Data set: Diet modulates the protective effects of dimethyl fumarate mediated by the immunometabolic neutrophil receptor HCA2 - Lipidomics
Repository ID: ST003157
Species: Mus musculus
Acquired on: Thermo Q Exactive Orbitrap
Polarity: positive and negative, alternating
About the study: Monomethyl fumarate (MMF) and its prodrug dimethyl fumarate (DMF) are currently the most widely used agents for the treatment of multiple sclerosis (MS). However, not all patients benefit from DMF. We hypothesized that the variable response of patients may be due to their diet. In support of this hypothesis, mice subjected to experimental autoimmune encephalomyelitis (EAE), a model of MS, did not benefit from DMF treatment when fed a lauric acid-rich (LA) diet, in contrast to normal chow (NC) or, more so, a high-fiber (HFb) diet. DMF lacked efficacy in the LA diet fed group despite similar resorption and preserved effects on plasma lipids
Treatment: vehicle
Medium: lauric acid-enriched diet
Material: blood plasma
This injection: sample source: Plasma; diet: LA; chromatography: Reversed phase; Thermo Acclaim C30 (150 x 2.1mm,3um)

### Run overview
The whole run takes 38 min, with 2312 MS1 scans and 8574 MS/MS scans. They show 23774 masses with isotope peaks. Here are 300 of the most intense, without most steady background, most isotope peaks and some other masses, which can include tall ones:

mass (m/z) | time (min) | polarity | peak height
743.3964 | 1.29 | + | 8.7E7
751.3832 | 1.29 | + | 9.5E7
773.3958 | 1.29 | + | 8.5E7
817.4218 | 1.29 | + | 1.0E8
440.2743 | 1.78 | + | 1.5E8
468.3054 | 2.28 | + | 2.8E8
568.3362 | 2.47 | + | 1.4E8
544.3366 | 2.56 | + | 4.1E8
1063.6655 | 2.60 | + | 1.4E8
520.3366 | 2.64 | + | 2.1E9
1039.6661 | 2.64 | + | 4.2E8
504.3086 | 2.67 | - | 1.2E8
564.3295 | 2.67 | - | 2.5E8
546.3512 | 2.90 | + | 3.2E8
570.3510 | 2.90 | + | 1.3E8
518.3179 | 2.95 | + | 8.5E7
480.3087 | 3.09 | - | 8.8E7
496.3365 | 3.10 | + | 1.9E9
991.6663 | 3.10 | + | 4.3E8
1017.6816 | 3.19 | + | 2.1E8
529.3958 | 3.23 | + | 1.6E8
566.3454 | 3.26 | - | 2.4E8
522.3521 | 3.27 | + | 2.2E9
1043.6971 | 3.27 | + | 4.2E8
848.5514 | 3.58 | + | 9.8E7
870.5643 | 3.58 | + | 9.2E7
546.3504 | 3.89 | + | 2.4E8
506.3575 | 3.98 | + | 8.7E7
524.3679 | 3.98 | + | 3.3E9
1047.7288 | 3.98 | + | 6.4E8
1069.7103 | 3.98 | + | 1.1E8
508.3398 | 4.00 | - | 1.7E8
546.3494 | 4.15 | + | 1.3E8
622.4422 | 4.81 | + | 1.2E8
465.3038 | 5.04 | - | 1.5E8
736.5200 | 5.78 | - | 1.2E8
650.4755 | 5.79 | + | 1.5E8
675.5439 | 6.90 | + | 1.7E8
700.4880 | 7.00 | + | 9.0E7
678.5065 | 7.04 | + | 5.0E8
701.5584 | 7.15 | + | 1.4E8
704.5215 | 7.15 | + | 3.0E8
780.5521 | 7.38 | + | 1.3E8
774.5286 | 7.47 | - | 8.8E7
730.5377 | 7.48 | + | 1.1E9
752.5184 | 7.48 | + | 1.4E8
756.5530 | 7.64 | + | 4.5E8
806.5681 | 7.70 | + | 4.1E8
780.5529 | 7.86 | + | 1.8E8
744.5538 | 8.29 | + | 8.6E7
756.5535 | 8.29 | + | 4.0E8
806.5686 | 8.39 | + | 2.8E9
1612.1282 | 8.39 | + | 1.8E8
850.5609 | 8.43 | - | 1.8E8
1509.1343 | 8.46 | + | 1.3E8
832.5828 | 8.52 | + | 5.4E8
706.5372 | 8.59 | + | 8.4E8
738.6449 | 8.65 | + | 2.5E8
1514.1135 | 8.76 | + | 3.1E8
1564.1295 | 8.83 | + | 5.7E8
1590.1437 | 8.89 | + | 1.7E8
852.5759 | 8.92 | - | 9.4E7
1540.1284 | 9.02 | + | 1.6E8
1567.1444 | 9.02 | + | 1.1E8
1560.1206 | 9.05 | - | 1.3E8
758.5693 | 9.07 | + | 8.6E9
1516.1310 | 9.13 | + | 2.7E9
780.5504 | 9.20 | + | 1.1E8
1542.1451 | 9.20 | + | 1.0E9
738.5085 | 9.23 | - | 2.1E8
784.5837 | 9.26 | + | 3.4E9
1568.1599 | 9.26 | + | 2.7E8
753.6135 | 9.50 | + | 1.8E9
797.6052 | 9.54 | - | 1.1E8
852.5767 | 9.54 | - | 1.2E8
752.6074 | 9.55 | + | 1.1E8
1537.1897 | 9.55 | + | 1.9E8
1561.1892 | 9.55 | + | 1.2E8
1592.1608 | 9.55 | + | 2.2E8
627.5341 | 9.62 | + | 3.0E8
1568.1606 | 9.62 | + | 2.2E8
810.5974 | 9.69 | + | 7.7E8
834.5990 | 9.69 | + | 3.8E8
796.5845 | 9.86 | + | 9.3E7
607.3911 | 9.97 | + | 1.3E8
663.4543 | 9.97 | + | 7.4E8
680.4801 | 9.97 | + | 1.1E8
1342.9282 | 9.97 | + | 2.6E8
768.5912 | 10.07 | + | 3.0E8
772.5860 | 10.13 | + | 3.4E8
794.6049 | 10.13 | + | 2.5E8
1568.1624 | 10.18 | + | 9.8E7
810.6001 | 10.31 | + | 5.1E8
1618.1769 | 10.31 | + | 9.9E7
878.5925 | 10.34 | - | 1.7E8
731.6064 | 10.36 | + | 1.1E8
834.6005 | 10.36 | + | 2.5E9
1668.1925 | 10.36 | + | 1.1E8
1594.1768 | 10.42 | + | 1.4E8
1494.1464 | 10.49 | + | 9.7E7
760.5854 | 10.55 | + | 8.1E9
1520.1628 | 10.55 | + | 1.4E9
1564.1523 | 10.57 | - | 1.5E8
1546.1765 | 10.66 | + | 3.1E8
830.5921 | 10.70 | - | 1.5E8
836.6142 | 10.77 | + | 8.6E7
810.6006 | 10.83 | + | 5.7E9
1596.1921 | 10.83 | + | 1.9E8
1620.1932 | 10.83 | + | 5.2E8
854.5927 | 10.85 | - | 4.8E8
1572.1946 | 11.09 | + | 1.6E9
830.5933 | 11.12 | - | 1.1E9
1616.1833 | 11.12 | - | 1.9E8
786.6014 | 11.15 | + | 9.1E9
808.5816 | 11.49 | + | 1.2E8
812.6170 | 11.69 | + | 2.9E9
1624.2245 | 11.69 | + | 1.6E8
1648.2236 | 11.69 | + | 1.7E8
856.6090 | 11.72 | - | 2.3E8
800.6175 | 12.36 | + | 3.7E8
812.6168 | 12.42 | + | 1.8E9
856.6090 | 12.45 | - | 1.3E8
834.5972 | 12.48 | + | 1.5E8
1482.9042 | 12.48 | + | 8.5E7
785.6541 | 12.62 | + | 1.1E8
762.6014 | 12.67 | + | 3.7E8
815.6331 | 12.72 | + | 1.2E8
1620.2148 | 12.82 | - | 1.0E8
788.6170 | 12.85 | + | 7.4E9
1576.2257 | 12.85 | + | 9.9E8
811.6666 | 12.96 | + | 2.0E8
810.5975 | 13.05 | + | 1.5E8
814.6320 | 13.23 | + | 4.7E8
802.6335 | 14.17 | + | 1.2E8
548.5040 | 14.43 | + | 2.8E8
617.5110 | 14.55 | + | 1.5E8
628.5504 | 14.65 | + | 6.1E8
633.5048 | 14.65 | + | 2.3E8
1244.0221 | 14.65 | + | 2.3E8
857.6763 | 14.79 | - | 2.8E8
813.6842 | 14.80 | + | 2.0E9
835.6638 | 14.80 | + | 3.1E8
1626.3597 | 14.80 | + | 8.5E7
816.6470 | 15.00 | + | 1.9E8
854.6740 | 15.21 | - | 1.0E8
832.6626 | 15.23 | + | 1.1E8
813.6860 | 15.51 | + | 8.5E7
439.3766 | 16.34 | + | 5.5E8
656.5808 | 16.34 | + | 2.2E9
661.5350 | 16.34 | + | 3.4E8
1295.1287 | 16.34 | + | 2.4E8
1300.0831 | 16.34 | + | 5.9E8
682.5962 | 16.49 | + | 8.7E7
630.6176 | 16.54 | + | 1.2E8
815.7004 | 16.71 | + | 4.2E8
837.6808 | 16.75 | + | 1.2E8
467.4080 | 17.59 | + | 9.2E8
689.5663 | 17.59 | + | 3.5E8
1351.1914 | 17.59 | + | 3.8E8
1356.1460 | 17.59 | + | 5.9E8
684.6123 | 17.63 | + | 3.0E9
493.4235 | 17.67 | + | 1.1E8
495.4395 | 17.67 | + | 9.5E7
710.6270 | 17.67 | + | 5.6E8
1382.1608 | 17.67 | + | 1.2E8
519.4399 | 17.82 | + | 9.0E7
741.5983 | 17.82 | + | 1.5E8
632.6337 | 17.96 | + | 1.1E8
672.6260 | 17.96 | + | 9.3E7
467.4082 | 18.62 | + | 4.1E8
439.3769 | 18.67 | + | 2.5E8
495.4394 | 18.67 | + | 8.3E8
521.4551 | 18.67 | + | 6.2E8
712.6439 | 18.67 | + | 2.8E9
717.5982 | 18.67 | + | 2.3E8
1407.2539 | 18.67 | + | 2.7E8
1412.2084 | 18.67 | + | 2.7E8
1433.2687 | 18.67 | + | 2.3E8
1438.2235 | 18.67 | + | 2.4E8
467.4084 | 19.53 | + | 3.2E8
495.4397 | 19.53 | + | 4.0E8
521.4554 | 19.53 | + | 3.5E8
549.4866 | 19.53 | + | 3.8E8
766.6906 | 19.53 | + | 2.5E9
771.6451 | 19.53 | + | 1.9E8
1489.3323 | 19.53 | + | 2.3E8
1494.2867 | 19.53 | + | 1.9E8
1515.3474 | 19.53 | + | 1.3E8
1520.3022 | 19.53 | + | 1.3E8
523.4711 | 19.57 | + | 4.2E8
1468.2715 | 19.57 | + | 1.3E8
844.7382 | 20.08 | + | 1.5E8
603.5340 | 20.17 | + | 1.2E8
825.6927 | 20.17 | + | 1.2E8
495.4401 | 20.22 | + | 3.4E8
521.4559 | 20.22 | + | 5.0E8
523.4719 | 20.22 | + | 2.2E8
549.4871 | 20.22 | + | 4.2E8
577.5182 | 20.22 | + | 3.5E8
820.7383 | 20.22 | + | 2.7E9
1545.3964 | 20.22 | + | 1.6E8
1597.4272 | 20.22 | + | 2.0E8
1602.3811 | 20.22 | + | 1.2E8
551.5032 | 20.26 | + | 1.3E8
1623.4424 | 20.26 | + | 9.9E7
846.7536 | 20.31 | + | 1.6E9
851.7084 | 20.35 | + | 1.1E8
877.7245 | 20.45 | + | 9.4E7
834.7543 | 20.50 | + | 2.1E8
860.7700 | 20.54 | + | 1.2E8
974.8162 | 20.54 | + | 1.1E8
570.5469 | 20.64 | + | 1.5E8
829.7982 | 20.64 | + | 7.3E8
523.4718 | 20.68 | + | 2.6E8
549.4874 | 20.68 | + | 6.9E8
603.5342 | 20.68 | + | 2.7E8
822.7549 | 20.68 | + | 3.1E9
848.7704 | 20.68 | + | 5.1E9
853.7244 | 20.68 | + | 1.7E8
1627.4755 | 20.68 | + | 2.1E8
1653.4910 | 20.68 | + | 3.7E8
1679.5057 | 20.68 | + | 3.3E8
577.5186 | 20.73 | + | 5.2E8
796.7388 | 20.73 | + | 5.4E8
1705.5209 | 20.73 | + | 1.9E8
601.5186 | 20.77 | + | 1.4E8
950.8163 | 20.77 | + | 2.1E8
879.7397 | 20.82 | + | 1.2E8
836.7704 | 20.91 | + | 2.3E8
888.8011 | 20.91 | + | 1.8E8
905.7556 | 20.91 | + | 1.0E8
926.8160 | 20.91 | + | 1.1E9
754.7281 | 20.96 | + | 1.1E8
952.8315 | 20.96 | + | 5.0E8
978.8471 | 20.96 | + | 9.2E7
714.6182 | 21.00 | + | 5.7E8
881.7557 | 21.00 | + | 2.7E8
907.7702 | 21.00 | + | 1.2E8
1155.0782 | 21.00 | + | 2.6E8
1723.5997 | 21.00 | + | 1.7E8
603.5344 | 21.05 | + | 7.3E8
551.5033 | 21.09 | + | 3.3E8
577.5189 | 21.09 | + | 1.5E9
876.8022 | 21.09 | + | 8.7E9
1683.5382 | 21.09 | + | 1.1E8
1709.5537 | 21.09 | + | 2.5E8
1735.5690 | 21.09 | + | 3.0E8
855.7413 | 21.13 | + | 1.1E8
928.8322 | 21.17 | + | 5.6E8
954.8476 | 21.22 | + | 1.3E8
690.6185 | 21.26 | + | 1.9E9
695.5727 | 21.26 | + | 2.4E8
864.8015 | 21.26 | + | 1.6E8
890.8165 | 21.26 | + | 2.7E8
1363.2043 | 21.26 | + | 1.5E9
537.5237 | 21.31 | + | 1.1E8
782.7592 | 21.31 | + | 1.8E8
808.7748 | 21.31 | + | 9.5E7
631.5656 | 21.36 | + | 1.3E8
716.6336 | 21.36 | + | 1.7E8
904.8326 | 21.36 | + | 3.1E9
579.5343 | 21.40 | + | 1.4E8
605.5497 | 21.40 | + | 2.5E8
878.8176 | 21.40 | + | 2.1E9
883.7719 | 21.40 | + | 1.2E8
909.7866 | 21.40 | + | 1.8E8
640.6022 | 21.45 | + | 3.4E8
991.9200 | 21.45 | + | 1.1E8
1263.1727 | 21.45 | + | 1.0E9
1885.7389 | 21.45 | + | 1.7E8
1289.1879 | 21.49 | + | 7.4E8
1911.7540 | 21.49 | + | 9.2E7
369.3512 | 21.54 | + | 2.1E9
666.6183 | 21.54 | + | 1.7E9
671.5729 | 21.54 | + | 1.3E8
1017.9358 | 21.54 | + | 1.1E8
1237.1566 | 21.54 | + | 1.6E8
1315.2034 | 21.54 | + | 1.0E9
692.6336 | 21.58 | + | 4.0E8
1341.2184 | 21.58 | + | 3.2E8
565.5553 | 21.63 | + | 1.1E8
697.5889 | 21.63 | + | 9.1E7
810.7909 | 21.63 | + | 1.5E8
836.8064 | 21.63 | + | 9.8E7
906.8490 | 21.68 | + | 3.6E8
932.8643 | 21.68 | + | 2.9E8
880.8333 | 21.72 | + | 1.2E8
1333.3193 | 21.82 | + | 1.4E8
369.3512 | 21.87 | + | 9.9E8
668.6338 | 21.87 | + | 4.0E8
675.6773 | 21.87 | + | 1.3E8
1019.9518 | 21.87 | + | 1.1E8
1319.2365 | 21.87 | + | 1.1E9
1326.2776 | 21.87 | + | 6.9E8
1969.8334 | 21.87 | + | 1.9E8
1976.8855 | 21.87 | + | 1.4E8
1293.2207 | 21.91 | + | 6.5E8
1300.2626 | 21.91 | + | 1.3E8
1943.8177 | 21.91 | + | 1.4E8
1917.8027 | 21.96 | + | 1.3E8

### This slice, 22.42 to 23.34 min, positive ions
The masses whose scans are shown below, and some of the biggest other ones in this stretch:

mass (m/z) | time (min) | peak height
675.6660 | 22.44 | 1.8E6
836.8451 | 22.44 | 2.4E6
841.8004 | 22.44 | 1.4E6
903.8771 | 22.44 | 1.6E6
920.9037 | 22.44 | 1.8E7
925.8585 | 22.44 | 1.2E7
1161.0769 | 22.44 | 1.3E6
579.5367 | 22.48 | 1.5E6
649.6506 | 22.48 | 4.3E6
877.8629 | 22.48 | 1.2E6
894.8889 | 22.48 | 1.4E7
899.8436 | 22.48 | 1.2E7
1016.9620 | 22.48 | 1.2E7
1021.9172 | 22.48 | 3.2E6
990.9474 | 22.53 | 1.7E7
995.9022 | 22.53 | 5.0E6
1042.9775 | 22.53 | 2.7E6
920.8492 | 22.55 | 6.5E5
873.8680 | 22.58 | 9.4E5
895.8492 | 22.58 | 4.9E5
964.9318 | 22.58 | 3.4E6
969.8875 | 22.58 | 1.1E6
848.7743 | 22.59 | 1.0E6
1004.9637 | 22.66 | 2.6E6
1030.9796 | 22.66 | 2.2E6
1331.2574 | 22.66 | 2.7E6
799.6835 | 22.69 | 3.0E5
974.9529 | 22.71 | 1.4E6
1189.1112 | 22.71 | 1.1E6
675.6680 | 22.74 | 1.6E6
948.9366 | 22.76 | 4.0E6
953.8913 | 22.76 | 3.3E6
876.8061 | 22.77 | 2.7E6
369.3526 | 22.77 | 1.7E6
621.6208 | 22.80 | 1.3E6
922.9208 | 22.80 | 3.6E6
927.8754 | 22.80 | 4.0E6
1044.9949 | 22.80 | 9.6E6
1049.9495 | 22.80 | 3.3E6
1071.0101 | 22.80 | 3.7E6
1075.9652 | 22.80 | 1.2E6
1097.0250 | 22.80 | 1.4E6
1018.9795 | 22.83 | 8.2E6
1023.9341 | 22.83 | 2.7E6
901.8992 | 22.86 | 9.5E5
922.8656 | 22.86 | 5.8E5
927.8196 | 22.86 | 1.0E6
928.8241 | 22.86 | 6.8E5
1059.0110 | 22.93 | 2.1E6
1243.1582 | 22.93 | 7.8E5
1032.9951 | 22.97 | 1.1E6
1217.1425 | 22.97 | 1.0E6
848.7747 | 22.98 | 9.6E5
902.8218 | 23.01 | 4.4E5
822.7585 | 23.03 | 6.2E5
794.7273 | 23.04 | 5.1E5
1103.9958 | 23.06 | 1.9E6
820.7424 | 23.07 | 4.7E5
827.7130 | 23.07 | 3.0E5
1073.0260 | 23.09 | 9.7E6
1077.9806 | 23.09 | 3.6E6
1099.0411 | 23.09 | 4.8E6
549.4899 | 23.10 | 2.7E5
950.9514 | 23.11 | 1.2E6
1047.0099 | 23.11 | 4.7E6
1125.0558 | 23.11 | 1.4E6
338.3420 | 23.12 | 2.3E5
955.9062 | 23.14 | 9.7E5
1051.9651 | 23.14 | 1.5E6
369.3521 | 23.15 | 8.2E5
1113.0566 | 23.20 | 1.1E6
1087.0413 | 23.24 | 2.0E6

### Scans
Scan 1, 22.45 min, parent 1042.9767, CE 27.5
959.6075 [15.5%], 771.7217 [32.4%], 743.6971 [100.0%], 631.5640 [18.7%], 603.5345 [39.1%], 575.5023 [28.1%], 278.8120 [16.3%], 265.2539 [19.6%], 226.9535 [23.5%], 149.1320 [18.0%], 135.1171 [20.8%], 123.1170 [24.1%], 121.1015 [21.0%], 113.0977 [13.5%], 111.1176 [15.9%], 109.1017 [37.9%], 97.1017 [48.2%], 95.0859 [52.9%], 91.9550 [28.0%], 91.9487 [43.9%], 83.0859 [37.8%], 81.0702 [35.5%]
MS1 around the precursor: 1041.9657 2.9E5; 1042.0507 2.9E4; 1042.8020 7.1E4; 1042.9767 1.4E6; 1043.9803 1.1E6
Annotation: Assigned product ions: 743.6971 C49H91O4+, 95.0859 C7H11+. Ion formula probably C67H128NO6+.

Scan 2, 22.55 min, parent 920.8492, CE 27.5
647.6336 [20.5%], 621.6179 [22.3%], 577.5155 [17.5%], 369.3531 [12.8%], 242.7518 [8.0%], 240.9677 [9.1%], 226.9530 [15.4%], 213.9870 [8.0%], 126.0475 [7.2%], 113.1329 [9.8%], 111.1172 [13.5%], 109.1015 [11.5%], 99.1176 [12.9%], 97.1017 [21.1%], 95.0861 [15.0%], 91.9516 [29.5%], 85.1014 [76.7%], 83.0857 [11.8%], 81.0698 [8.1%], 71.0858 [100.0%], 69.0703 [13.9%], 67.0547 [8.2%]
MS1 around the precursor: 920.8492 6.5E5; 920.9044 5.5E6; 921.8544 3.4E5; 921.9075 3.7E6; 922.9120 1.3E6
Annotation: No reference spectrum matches. No confident formula. By mass alone: 97.1017 C7H13+, 95.0861 C7H11+, 85.1014 C6H13+, 71.0858 C5H11+, 69.0703 C5H9+. The spectrum may be mixed.

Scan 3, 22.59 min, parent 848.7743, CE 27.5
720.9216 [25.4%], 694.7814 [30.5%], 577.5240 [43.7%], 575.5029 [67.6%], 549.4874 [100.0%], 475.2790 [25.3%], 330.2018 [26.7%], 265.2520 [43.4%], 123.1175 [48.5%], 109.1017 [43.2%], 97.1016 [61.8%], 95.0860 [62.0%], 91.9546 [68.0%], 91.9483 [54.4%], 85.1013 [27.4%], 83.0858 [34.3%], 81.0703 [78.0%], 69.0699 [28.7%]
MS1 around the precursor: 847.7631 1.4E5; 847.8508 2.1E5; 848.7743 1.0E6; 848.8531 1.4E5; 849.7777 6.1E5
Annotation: Fragments: 549.4874 C35H65O4+, 81.0703 C6H9+. triacylglycerol; TG 50:2; C53H98O6; [M+NH4]+.

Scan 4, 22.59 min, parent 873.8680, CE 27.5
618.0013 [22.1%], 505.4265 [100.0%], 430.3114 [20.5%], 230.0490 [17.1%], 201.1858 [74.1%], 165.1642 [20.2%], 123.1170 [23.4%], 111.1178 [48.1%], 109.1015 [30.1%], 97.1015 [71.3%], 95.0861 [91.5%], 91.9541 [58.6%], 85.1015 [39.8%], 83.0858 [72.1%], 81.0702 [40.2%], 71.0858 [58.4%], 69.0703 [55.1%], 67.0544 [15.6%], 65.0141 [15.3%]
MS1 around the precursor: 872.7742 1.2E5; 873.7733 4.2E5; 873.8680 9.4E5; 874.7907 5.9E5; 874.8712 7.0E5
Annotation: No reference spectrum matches. No confident formula. By mass alone: 97.1015 C7H13+, 95.0861 C7H11+, 83.0858 C6H11+, 71.0858 C5H11+, 69.0703 C5H9+.

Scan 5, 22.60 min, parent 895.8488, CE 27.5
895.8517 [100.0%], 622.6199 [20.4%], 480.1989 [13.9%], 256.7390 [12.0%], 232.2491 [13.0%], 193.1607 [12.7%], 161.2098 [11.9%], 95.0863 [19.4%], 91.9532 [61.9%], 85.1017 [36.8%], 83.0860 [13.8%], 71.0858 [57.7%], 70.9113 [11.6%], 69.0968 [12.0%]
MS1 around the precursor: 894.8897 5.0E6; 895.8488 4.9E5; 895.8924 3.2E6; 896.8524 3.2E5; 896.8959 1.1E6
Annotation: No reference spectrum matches. No confident formula. By mass alone: 95.0863 C7H11+, 85.1017 C6H13+, 83.0860 C6H11+, 71.0858 C5H11+. The spectrum may be mixed.

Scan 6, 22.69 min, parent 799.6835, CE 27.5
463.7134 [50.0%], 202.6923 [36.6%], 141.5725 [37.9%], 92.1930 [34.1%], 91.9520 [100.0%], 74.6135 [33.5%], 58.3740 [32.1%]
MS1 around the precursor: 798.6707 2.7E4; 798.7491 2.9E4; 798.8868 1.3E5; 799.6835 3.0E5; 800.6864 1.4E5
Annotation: Ion formula probably C49H92NaO6+. Another ion of the same compound would help confirm this. Some main peaks are unassigned, so the spectrum may be mixed.

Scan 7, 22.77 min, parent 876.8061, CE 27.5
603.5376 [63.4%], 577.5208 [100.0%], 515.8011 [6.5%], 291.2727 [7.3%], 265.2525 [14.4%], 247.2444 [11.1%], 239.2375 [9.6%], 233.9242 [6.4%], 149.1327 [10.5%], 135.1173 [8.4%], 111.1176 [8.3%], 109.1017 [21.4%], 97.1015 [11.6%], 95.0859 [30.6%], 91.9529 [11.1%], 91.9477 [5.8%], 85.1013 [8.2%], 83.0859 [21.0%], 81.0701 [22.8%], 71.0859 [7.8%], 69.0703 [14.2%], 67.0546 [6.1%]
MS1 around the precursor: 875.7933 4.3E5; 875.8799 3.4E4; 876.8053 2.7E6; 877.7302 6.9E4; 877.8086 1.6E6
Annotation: Assigned ions: 603.5376 C39H71O4+, 577.5208 C37H69O4+, 95.0859 C7H11+, 81.0701 C6H9+. triacylglycerol; TG 52:2; C55H102O6; [M+NH4]+.

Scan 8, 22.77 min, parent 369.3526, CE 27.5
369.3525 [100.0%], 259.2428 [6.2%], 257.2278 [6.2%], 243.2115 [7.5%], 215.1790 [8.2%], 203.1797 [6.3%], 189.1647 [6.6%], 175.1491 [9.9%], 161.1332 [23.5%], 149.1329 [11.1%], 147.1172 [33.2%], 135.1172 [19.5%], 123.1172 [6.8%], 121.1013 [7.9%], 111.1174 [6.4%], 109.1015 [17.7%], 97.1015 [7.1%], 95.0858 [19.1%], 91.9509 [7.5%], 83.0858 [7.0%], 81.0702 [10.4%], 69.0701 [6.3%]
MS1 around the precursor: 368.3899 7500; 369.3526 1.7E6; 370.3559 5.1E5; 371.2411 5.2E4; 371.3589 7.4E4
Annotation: Fragment formulas: 161.1332 C12H17+, 149.1329 C11H17+, 147.1172 C11H15+, 135.1172 C10H15+, 109.1015 C8H13+, 95.0858 C7H11+. The ion is C27H45+. Confidence 1.00. Likely class: Steroids and steroid derivatives.

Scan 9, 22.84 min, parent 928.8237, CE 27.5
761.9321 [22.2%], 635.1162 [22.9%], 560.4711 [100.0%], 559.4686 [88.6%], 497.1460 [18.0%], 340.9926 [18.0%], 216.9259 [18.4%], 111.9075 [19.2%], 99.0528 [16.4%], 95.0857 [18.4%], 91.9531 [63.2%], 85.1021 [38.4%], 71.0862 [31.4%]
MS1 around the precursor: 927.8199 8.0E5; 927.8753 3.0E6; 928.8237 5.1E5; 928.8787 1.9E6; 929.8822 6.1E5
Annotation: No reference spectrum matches. No confident formula. By mass alone: 95.0857 C7H11+, 85.1021 C6H13+, 71.0862 C5H11+. The spectrum may be mixed.

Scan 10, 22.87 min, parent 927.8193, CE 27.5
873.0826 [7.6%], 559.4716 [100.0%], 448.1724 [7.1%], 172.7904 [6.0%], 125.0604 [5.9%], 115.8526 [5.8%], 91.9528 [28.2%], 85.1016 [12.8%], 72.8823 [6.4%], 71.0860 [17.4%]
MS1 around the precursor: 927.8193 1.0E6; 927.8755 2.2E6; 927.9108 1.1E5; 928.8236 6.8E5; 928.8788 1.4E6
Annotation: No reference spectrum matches. No confident formula. By mass alone: 85.1016 C6H13+, 71.0860 C5H11+. The spectrum may be mixed.

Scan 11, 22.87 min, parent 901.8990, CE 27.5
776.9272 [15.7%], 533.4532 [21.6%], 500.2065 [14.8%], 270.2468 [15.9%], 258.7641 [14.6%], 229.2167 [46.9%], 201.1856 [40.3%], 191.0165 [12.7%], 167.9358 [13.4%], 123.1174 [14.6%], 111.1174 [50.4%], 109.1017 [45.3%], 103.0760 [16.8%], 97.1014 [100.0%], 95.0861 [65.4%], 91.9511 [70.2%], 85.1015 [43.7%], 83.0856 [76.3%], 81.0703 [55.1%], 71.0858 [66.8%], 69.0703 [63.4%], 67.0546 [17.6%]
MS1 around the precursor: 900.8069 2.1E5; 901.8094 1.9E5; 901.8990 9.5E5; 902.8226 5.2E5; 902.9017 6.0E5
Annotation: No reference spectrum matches. No confident formula. By mass alone: 97.1014 C7H13+, 95.0861 C7H11+, 83.0856 C6H11+, 71.0858 C5H11+, 69.0703 C5H9+.

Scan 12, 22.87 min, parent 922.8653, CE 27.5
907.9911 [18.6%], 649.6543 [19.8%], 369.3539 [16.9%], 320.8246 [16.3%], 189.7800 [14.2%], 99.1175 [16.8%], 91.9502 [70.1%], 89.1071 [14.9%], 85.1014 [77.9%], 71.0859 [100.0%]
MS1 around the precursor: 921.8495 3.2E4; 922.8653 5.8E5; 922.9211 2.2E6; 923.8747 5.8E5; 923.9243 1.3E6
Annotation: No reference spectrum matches. No confident formula. By mass alone: 99.1175 C7H15+, 89.1071 C4H13N2+, 85.1014 C6H13+, 71.0859 C5H11+. The spectrum may be mixed.

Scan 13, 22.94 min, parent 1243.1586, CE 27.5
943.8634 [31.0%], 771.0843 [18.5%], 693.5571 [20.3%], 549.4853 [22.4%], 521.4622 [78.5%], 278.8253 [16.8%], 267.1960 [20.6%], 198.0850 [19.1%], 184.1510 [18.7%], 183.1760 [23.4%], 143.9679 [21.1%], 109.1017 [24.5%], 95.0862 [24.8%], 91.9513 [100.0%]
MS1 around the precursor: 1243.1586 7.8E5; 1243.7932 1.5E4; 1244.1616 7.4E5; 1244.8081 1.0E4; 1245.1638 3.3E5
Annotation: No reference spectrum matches. No confident formula. By mass alone: 109.1017 C8H13+, 95.0862 C7H11+.

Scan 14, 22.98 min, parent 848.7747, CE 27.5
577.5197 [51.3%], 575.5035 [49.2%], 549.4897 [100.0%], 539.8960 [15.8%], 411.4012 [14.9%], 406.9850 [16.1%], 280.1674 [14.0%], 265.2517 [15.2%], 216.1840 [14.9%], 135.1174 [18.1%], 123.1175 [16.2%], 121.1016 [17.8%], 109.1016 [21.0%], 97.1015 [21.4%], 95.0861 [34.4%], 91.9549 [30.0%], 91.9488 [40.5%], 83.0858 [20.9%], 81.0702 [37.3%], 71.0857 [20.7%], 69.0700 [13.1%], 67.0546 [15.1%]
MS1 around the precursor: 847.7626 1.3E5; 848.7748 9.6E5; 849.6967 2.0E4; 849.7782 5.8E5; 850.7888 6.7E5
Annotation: Assigned product ions: 577.5197 C37H69O4+, 549.4897 C35H65O4+. [M+NH4]+ of TG 50:2, C53H98O6 (rule-based lipid annotation).

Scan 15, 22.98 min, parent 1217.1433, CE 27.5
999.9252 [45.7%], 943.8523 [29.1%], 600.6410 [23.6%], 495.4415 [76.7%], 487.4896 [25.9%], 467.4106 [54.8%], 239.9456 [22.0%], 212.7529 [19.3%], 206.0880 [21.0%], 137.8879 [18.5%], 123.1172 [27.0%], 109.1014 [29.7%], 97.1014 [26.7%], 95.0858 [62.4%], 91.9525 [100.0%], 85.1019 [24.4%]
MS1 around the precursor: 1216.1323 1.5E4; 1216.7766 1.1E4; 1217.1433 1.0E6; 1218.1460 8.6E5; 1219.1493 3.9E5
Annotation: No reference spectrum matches. No confident formula. By mass alone: 123.1172 C9H15+, 109.1014 C8H13+, 97.1014 C7H13+, 95.0858 C7H11+, 85.1019 C6H13+.

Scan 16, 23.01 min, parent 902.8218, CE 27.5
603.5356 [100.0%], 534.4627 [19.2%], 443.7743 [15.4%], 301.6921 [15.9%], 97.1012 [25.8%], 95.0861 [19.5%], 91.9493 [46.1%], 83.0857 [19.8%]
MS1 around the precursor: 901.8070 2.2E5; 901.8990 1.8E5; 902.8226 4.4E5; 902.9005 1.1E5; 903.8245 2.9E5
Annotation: Peaks explained: 603.5356 C39H71O4+, 97.1012 C7H13+, 83.0857 C6H11+. Level 3: TG 54:3 | C57H104O6 | [M+NH4]+.

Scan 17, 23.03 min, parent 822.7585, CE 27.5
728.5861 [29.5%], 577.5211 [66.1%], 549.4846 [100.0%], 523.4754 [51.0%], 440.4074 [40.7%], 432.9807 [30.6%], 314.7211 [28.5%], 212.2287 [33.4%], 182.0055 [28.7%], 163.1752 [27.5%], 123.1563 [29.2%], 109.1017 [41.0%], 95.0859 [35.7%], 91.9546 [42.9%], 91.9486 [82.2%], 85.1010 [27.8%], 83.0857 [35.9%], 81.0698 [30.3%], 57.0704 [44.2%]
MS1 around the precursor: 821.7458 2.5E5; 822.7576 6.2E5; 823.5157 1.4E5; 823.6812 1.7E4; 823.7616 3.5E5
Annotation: Assigned ions: 577.5211 C37H69O4+, 523.4754 C33H63O4+. triacylglycerol; TG 48:1; C51H96O6; [M+NH4]+.

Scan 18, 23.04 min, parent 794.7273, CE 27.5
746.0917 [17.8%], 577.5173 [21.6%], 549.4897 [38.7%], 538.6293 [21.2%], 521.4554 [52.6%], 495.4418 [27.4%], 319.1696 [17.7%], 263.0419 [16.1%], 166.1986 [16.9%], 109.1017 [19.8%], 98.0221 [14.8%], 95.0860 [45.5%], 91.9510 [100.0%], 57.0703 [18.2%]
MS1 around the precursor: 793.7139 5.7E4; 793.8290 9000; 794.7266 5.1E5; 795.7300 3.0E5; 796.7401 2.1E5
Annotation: Assigned product ions: 577.5173 C37H69O4+, 549.4897 C35H65O4+, 521.4554 C33H61O4+, 495.4418 C31H59O4+, 109.1017 C8H13+, 95.0860 C7H11+. Lipid: TG 46:1 (C49H92O6, [M+NH4]+).

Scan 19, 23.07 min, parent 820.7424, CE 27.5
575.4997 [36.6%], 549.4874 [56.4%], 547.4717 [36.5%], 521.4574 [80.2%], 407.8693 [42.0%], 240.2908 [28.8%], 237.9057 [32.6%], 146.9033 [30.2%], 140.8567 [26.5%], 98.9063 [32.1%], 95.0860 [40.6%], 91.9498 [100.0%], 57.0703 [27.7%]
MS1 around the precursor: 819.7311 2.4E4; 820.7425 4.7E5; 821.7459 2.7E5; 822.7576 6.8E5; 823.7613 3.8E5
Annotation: Peaks explained: 549.4874 C35H65O4+, 521.4574 C33H61O4+, 95.0860 C7H11+. Level 3: TG 48:2 | C51H94O6 | [M+NH4]+.

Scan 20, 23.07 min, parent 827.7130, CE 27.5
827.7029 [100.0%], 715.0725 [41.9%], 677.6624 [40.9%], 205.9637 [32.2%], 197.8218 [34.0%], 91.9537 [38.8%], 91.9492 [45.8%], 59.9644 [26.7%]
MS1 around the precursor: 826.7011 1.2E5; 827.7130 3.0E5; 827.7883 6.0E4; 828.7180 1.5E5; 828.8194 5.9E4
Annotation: Ion formula probably C51H96NaO6+. Another ion of the same compound would help confirm this. Some main peaks are unassigned, so the spectrum may be mixed.

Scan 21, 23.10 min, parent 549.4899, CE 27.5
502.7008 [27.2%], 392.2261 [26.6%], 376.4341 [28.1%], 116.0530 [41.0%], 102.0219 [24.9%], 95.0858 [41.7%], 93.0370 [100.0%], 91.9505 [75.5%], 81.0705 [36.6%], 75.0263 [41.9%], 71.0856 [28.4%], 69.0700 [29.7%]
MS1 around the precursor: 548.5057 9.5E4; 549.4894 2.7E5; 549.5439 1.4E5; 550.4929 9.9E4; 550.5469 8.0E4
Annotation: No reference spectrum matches. No confident formula. By mass alone: 95.0858 C7H11+, 81.0705 C6H9+, 71.0856 C5H11+, 69.0700 C5H9+.

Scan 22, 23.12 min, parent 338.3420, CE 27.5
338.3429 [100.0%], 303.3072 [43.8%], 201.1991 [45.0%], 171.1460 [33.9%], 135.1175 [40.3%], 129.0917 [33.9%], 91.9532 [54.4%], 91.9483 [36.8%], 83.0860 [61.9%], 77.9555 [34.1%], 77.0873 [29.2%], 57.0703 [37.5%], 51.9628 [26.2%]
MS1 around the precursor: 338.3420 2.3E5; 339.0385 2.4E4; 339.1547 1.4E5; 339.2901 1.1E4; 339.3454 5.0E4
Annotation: Fragment formulas: 303.3072 C22H39+, 135.1175 C10H15+, 83.0860 C6H11+, 57.0703 C4H9+. Ion formula probably C22H44NO+. Some main peaks are unassigned, so the spectrum may be mixed.

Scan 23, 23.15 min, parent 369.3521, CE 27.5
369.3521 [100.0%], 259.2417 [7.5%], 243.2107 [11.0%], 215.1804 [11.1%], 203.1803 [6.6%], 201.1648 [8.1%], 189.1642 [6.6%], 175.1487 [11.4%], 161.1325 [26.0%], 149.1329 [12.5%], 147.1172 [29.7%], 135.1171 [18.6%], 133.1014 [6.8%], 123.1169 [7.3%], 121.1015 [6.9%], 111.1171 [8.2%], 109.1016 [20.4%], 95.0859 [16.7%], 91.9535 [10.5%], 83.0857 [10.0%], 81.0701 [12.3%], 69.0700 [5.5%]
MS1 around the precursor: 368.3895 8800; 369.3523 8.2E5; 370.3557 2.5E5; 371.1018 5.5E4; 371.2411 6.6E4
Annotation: Assigned ions: 161.1325 C12H17+, 149.1329 C11H17+, 147.1172 C11H15+, 135.1171 C10H15+, 109.1016 C8H13+, 95.0859 C7H11+. The ion is C27H45+. Confidence 1.00. Likely class: Steroids and steroid derivatives.

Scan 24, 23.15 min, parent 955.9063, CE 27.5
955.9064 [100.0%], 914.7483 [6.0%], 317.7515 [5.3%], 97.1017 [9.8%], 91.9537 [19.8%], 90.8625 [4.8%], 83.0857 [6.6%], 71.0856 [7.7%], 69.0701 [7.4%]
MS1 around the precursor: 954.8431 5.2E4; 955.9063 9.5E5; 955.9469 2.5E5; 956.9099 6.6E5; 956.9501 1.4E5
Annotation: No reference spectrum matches. No confident formula. By mass alone: 97.1017 C7H13+, 83.0857 C6H11+, 71.0856 C5H11+, 69.0701 C5H9+.

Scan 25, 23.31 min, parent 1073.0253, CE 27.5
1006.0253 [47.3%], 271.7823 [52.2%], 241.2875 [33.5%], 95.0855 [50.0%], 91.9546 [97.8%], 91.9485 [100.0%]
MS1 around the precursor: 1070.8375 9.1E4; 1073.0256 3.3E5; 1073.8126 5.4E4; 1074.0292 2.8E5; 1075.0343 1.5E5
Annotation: The ion is C69H134NO6+. A better scan would help confirm this. Some main peaks are unassigned, so the spectrum may be mixed.

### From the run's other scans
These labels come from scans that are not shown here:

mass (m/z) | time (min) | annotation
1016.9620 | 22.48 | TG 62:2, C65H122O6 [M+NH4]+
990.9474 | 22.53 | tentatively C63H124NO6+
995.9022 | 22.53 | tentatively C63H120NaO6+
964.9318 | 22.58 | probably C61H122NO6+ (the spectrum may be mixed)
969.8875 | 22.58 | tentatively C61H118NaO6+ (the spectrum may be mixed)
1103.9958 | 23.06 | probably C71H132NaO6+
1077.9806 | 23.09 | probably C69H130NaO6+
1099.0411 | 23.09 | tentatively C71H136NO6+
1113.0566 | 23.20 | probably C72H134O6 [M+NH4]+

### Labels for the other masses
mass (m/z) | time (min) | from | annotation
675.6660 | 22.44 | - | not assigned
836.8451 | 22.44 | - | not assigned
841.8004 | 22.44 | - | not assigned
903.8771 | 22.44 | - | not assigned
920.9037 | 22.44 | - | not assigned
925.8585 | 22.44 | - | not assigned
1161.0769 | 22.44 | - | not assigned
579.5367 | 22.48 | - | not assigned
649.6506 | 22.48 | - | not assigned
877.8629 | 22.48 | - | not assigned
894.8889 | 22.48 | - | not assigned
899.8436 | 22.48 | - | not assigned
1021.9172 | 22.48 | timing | probably [M+Na]+ of the molecule that gives 1016.9620 (TG 62:2)
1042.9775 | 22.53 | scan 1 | tentatively C67H128NO6+
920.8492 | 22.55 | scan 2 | not assigned
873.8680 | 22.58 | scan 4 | not assigned
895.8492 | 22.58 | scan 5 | not assigned
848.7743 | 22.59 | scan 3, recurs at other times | TG 50:2, C53H98O6 [M+NH4]+ (perhaps background, or a peak's tail)
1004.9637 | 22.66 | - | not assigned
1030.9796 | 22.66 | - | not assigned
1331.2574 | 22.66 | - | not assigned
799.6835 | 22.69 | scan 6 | tentatively C49H92NaO6+ (the spectrum may be mixed)
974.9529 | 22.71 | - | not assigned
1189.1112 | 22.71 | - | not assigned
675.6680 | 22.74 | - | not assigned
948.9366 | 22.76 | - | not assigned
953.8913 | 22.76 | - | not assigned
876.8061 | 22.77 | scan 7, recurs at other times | TG 52:2, C55H102O6 [M+NH4]+ (perhaps background, or a peak's tail)
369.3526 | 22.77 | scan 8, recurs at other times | C27H45+ (perhaps background, or a peak's tail)
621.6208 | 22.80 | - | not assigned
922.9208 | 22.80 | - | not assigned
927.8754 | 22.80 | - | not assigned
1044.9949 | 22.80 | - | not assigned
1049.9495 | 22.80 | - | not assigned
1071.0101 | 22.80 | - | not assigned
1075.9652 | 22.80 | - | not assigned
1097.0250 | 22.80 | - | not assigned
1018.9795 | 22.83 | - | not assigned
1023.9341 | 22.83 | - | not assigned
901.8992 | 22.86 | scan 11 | not assigned
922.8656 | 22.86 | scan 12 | not assigned
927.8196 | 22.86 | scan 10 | not assigned
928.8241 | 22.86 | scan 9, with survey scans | probably an isotope peak of 927.8196
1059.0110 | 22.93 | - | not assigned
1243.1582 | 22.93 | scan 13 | not assigned
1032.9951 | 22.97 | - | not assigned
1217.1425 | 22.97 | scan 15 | not assigned
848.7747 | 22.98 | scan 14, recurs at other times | TG 50:2, C53H98O6 [M+NH4]+ (perhaps background, or a peak's tail)
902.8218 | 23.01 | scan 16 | TG 54:3, C57H104O6 [M+NH4]+
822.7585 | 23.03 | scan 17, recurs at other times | TG 48:1, C51H96O6 [M+NH4]+ (perhaps background, or a peak's tail)
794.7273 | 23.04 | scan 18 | TG 46:1, C49H92O6 [M+NH4]+
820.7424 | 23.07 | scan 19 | TG 48:2, C51H94O6 [M+NH4]+
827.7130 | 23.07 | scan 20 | tentatively C51H96NaO6+ (the spectrum may be mixed)
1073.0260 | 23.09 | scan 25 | probably C69H134NO6+ (the spectrum may be mixed)
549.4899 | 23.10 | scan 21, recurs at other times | not assigned (perhaps background, or a peak's tail)
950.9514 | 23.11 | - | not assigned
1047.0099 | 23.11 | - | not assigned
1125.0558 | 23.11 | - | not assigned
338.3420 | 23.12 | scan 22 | tentatively C22H44NO+ (the spectrum may be mixed)
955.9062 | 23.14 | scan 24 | not assigned
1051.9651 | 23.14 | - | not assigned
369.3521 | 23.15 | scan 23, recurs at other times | C27H45+ (perhaps background, or a peak's tail)
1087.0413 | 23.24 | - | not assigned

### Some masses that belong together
- At 22.48 min, 2 masses probably come from one molecule, TG 62:2 (C65H122O6): 1016.9620 [M+NH4]+ and 1021.9172 [M+Na]+.